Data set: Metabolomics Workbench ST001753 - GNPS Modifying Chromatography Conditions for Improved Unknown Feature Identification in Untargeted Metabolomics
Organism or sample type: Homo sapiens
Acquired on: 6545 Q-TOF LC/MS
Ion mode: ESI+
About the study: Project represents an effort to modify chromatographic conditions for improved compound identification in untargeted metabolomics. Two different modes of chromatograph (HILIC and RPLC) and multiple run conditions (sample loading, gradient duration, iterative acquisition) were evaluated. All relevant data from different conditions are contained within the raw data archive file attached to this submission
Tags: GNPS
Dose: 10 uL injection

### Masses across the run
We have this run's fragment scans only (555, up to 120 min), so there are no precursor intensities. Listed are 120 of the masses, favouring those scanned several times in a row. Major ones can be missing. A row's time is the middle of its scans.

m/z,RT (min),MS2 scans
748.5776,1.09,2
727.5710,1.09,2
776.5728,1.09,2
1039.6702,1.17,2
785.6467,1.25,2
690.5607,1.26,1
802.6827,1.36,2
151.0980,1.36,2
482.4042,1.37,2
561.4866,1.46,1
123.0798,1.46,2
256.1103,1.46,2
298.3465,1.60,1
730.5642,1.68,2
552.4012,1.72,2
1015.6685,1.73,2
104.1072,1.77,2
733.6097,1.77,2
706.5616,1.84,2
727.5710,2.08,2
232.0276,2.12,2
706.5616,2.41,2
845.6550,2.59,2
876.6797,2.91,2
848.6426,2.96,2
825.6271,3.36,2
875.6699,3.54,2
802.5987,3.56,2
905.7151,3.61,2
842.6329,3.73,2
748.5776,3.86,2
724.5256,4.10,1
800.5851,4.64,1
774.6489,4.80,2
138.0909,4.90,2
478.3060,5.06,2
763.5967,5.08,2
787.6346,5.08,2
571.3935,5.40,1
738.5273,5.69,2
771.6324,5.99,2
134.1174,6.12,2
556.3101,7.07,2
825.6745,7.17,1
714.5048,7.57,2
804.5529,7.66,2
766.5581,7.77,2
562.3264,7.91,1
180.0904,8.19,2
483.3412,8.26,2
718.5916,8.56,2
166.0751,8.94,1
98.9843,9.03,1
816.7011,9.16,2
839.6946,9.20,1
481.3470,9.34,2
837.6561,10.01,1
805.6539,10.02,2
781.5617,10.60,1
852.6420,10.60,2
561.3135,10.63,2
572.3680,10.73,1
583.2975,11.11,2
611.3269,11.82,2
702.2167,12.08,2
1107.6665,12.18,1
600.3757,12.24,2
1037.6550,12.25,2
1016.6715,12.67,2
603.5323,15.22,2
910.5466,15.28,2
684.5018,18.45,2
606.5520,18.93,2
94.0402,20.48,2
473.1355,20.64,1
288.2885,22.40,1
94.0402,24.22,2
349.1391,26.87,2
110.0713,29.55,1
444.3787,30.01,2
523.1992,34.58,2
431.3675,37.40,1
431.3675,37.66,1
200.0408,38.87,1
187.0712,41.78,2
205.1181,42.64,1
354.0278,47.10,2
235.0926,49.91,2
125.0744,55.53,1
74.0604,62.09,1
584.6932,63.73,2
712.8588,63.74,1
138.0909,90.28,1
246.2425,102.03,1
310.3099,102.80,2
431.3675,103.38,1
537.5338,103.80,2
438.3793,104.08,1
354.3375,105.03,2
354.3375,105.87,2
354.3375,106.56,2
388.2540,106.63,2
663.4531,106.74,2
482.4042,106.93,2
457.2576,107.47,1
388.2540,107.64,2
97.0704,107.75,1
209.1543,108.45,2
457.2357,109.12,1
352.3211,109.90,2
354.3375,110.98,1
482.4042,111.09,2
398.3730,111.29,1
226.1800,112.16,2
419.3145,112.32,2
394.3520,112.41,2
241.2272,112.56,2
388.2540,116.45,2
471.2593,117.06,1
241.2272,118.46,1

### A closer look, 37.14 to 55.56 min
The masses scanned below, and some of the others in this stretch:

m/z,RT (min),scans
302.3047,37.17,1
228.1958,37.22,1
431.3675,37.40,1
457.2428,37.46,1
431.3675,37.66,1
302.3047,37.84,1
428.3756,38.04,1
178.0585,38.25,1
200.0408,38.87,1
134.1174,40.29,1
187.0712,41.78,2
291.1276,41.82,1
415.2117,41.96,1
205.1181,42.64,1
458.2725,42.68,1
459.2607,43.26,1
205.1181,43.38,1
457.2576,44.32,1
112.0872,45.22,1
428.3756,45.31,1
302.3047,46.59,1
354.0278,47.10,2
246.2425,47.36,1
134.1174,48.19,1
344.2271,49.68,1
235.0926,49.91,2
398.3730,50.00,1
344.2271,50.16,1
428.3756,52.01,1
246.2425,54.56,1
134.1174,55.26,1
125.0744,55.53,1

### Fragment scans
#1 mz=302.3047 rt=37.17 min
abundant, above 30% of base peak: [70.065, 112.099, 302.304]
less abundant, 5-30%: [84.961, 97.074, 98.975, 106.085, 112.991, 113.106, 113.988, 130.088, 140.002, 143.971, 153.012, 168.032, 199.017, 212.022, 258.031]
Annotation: Tentative composition C18H40NO2+. A better scan would help confirm this. Some main peaks are unassigned, so the spectrum may be mixed.

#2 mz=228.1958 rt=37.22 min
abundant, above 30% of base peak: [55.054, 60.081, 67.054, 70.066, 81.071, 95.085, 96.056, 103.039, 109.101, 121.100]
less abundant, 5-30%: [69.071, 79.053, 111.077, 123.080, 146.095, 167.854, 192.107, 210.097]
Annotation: The ion is C13H26NO2+.
Structure candidates for C13H25NO2 [M+H]+, most likely first: 13-aminotridec-8-enoic acid, NCCCCC=CCCCCCCC(=O)O 0.23; none of these 0.77
Assigned peaks: 123.080 C8H11O+; 121.100 C9H13+; 109.101 C8H13+; 95.085 C7H11+; 81.071 C6H9+; 67.054 C5H7+; 60.081 C3H10N+; 55.054 C4H7+

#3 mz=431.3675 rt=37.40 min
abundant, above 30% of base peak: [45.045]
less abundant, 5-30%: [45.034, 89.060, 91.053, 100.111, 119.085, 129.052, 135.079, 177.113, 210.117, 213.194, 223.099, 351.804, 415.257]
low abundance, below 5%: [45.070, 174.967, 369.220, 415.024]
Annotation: Small ions: 119.085 C9H11+, 100.111 C6H14N+, 89.060 C4H9O2+, 45.034 C2H5O+. Often a marker: 89.060 (polyethylene glycol unit); isomers are possible.

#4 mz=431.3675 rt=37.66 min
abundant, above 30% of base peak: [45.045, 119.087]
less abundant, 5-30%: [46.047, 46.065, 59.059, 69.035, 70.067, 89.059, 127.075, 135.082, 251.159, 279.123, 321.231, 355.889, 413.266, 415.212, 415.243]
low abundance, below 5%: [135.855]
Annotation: Small ions: 89.059 C4H9O2+, 46.065 C2H8N+. Often a marker: 89.059 (polyethylene glycol unit); isomers are possible.

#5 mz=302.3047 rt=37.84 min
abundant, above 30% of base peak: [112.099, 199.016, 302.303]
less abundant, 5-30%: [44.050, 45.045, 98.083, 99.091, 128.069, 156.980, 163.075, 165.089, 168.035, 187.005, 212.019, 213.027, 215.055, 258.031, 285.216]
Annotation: Small ions: 99.091 C5H11N2+, 44.050 C2H6N+.

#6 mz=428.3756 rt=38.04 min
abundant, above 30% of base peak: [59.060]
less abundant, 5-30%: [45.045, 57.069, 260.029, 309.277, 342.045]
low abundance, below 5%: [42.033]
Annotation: Small ions: 59.060 C2H7N2+, 57.069 C4H9+.

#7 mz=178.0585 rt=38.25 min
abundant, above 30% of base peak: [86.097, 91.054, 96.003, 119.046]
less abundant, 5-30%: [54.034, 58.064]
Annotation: The ion is C6H9N3NaO2+. Another ion of the same compound would help confirm this. Some main peaks are unassigned, so the spectrum may be mixed.

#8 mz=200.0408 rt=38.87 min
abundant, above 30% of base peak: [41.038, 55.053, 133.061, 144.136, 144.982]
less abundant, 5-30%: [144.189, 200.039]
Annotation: Small ions: 41.038 C3H5+.

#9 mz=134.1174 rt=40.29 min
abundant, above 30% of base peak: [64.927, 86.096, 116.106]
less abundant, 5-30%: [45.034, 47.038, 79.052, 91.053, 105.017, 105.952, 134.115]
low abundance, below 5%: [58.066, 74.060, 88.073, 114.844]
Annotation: The ion is C6H16NO2+. A better scan would help confirm this.

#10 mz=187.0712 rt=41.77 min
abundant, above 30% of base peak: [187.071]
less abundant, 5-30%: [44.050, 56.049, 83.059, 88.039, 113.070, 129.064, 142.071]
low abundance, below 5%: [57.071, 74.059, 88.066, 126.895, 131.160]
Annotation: Likely formula C7H10N2O4 ([M+H]+, ion C7H11N2O4+).
Structure candidates, most likely first: 2-(4-methyl-3,5-dioxopiperazin-1-yl)acetic acid, CN1C(=O)CN(CC(=O)O)CC1=O as [M+H]+ 0.05; O=C(O)C[N+]1(CC(=O)O)C=CNC1 as [M]+ 0.04; 2-[3-(carboxymethyl)-2H-imidazol-1-yl]acetic acid, O=C(O)CN1C=CN(CC(=O)O)C1 as [M+H]+ 0.04; CNC(Cc1c[nH]oc1=O)C(=O)O as [M+H]+ (in silico) 0.03; none of these 0.84
Assigned peaks: 187.071 precursor; 113.070 C5H9N2O+ loss of C2H2O3; 88.039 C3H6NO2+ loss of C4H5NO2; 74.059 C3H8NO+; 57.071 C4H9+; 56.049 C3H6N+; 44.050 C2H6N+

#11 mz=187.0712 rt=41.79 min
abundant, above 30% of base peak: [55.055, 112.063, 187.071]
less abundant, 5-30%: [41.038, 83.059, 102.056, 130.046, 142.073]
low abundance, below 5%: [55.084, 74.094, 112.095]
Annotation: Tentative composition C7H11N2O4+.
Assigned peaks: 187.071 precursor; 102.056 C4H8NO2+ loss of C3H3NO2; 83.059 C4H7N2+; 55.055 C4H7+; 41.038 C3H5+

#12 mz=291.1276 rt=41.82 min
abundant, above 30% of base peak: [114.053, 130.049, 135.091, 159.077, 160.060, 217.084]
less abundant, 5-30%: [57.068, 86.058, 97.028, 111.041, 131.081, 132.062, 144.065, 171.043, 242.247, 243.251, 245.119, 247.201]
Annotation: Small ions: 144.065 C6H10NO3+, 130.049 C5H8NO3+.

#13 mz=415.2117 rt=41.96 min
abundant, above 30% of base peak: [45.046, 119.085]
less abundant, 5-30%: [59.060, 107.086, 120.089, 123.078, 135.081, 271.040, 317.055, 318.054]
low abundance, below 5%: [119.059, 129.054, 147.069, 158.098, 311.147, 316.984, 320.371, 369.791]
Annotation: Likely formula C24H30O6 ([M+H]+, ion C24H31O6+).
Assigned peaks: 311.147 C16H23O6+; 135.081 C9H11O+; 119.085 C9H11+; 107.086 C8H11+

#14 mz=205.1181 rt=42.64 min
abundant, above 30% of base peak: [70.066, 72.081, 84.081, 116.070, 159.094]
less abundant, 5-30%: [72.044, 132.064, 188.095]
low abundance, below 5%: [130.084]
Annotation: Tentative composition C8H17N2O4+.
Assigned peaks: 116.070 C5H10NO2+ loss of C3H7NO2; 84.081 C5H10N+; 72.081 C4H10N+; 72.044 C3H6NO+; 70.066 C4H8N+

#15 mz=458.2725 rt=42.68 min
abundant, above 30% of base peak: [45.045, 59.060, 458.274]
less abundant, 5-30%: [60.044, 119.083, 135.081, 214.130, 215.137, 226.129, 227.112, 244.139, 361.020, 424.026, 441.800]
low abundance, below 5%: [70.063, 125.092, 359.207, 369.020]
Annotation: Likely formula C19H35N7O6 ([M+H]+, ion C19H36N7O6+). Class: Polypeptides.
Structure candidates for C19H35N7O6 [M+H]+, most likely first: CC(C)C(NC(=O)C1CCCN1C(=O)C(CCCNC(=N)N)NC(=O)C(N)CO)C(=O)O (in silico) 0.16; none of these 0.84
Assigned peaks: 458.274 precursor; 244.139 C9H18N5O3+; 214.130 C8H16N5O2+; 135.081 C9H11O+; 60.044 C2H6NO+; 59.060 C2H7N2+

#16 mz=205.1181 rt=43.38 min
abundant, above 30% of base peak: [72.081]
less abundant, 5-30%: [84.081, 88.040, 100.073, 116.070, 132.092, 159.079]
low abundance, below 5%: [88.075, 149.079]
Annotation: Tentative composition C8H17N2O4+.
Assigned peaks: 116.070 C5H10NO2+ loss of C3H7NO2; 88.040 C3H6NO2+; 84.081 C5H10N+; 72.081 C4H10N+

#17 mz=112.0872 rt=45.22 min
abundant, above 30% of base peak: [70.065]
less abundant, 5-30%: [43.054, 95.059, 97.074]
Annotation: Likely formula C5H9N3 ([M+H]+, ion C5H10N3+).
Assigned peaks: 70.065 C4H8N+ loss of CH2N2; 43.054 C3H7+ loss of C2H3N3

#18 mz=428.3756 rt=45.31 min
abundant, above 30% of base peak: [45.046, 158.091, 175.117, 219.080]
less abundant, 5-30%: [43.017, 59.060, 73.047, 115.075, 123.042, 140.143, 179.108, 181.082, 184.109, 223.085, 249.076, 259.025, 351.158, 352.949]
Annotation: Small ions: 140.143 C9H18N+, 59.060 C2H7N2+, 43.017 C2H3O+.

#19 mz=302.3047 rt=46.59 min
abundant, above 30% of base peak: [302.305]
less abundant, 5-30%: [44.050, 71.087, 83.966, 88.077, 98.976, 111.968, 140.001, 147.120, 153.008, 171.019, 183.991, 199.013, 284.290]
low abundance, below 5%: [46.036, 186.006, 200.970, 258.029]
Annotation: Tentative composition C18H40NO2+.

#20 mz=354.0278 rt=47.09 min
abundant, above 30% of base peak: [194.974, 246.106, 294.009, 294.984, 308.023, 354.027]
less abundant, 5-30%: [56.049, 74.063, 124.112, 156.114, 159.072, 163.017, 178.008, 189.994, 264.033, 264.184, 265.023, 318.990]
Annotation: Precursor loses H2O + NH3 to 318.990, CH2O2 to 308.023. Small ions: 124.112 C8H14N+, 56.049 C3H6N+.

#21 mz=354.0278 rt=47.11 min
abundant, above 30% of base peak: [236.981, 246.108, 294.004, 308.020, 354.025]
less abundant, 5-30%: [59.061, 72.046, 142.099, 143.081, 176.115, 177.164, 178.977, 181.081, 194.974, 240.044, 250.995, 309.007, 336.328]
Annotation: Precursor loses CH3NO to 309.007, CH2O2 to 308.020, C2H4O2 to 294.004. Small ions: 59.061 C2H7N2+.

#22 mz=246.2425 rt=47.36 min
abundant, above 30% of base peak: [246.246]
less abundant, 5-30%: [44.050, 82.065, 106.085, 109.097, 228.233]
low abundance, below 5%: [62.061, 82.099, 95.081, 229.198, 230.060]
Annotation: Formula candidates: C14H32NO2+, score 0.90. The first would be C14H31NO2 as [M+H]+. Assuming C14H32NO2+: assigned product ions: 228.233 C14H30NO+, 106.085 C4H12NO2+, 82.065 C5H8N+, 62.061 C2H8NO+, 44.050 C2H6N+. Precursor loses H2O to 228.233.

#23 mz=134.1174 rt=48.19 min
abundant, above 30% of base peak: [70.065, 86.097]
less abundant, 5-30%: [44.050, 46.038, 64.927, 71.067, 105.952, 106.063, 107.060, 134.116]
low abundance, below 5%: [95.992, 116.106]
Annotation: Tentative composition C6H16NO2+. This spectrum alone may not be enough to confirm it.
Assigned peaks: 134.116 precursor; 86.097 C5H12N+ loss of CH4O2; 70.065 C4H8N+; 44.050 C2H6N+ loss of C4H10O2

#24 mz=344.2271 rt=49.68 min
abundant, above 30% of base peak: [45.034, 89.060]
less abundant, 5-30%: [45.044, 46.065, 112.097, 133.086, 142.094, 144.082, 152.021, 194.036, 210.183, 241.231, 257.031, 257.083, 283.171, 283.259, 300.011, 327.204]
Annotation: [M+NH4]+ of C14H30O8; best candidate, uncertain: heptaethylene glycol, OCCOCCOCCOCCOCCOCCOCCO.
Structure candidates for C14H30O8 [M+NH4]+, most likely first: heptaethylene glycol, OCCOCCOCCOCCOCCOCCOCCO 0.61; none of these 0.39
Assigned peaks: 133.086 C6H13O3+; 89.060 C4H9O2+; 45.034 C2H5O+

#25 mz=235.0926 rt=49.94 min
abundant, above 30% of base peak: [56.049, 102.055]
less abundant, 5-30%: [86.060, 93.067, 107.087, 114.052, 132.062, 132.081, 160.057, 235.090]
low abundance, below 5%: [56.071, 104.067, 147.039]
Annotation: Tentatively Ethylenediaminetriacetic acid, O=C(O)CNCCN(CC(=O)O)CC(=O)O or a related isomer (C8H14N2O6, [M+H]+). Class: Carboxylic acids and derivatives.
Structure candidates for C8H14N2O6 [M+H]+, most likely first: Ethylenediaminetriacetic acid, O=C(O)CNCCN(CC(=O)O)CC(=O)O 0.34; none of these 0.66
Assigned peaks: 235.090 precursor; 147.039 C4H7N2O4+ loss of C4H8O2; 102.055 C4H8NO2+; 86.060 C4H8NO+; 56.049 C3H6N+

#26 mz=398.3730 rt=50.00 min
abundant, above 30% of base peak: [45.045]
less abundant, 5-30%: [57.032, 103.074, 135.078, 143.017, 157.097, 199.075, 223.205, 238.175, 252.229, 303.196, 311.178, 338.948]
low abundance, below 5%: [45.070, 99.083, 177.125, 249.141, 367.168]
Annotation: Formula candidates: C23H48N3O2+, score 0.16. Small ions: 57.032 C3H5O+.

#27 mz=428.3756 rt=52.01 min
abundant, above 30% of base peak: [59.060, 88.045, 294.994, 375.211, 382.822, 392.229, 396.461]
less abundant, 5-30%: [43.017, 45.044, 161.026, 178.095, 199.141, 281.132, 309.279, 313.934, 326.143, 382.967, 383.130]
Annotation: Small ions: 59.060 C2H7N2+, 43.017 C2H3O+.

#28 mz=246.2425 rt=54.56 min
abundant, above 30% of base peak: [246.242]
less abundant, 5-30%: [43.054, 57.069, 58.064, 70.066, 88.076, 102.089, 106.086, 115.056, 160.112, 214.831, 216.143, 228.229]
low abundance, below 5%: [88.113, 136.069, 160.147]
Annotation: Likely formula C14H31NO2 ([M+H]+, ion C14H32NO2+).
Structure candidates, most likely first: 2-[decyl(2-hydroxyethyl)amino]ethanol, CCCCCCCCCCN(CCO)CCO as [M+H]+ 0.36; Myristic acid, CCCCCCCCCCCCCC(=O)O as [M+NH4]+ 0.26; none of these 0.38
Assigned peaks: 246.242 precursor; 106.086 C4H12NO2+; 88.076 C4H10NO+; 70.066 C4H8N+; 58.064 C3H8N+; 57.069 C4H9+; 43.054 C3H7+

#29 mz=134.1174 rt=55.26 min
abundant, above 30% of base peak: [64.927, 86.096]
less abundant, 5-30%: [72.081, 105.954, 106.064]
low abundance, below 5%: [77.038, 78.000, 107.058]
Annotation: Tentative composition C6H16NO2+. This spectrum alone may not be enough to confirm it. Some main peaks are unassigned, so the spectrum may be mixed.

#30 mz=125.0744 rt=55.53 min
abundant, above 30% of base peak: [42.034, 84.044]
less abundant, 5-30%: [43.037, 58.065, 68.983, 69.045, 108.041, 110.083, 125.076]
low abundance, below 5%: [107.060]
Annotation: No annotation.

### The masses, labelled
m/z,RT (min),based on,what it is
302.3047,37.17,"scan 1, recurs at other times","tentatively C18H40NO2+ (the spectrum may be mixed) (perhaps background, or a peak's tail)"
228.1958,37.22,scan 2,C13H26NO2+
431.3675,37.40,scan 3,unknown
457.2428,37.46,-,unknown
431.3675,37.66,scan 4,unknown
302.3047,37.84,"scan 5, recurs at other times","unknown (perhaps background, or a peak's tail)"
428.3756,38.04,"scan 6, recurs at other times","unknown (perhaps background, or a peak's tail)"
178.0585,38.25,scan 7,probably C6H9N3NaO2+ (the spectrum may be mixed)
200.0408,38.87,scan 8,unknown
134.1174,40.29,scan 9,probably C6H16NO2+
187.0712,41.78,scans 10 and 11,probably C7H10N2O4 [M+H]+
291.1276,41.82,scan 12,unknown
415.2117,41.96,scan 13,probably C24H30O6 [M+H]+
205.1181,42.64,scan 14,tentatively C8H17N2O4+
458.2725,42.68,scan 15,probably C19H35N7O6 [M+H]+
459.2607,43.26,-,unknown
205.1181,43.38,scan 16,tentatively C8H17N2O4+
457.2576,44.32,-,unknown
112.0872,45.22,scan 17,probably C5H9N3 [M+H]+
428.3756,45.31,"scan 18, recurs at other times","unknown (perhaps background, or a peak's tail)"
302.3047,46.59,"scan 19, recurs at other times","tentatively C18H40NO2+ (perhaps background, or a peak's tail)"
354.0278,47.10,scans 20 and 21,unknown
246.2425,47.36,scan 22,unknown
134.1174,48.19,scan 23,tentatively C6H16NO2+
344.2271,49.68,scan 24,"tentatively heptaethylene glycol, C14H30O8 [M+NH4]+, usually a lab contaminant"
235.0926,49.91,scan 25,"tentatively Ethylenediaminetriacetic acid or an isomer, C8H14N2O6 [M+H]+"
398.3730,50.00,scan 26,unknown
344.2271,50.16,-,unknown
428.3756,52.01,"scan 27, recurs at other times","unknown (perhaps background, or a peak's tail)"
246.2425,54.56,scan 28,probably C14H31NO2 [M+H]+
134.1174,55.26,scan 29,tentatively C6H16NO2+ (the spectrum may be mixed)
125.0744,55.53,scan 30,unknown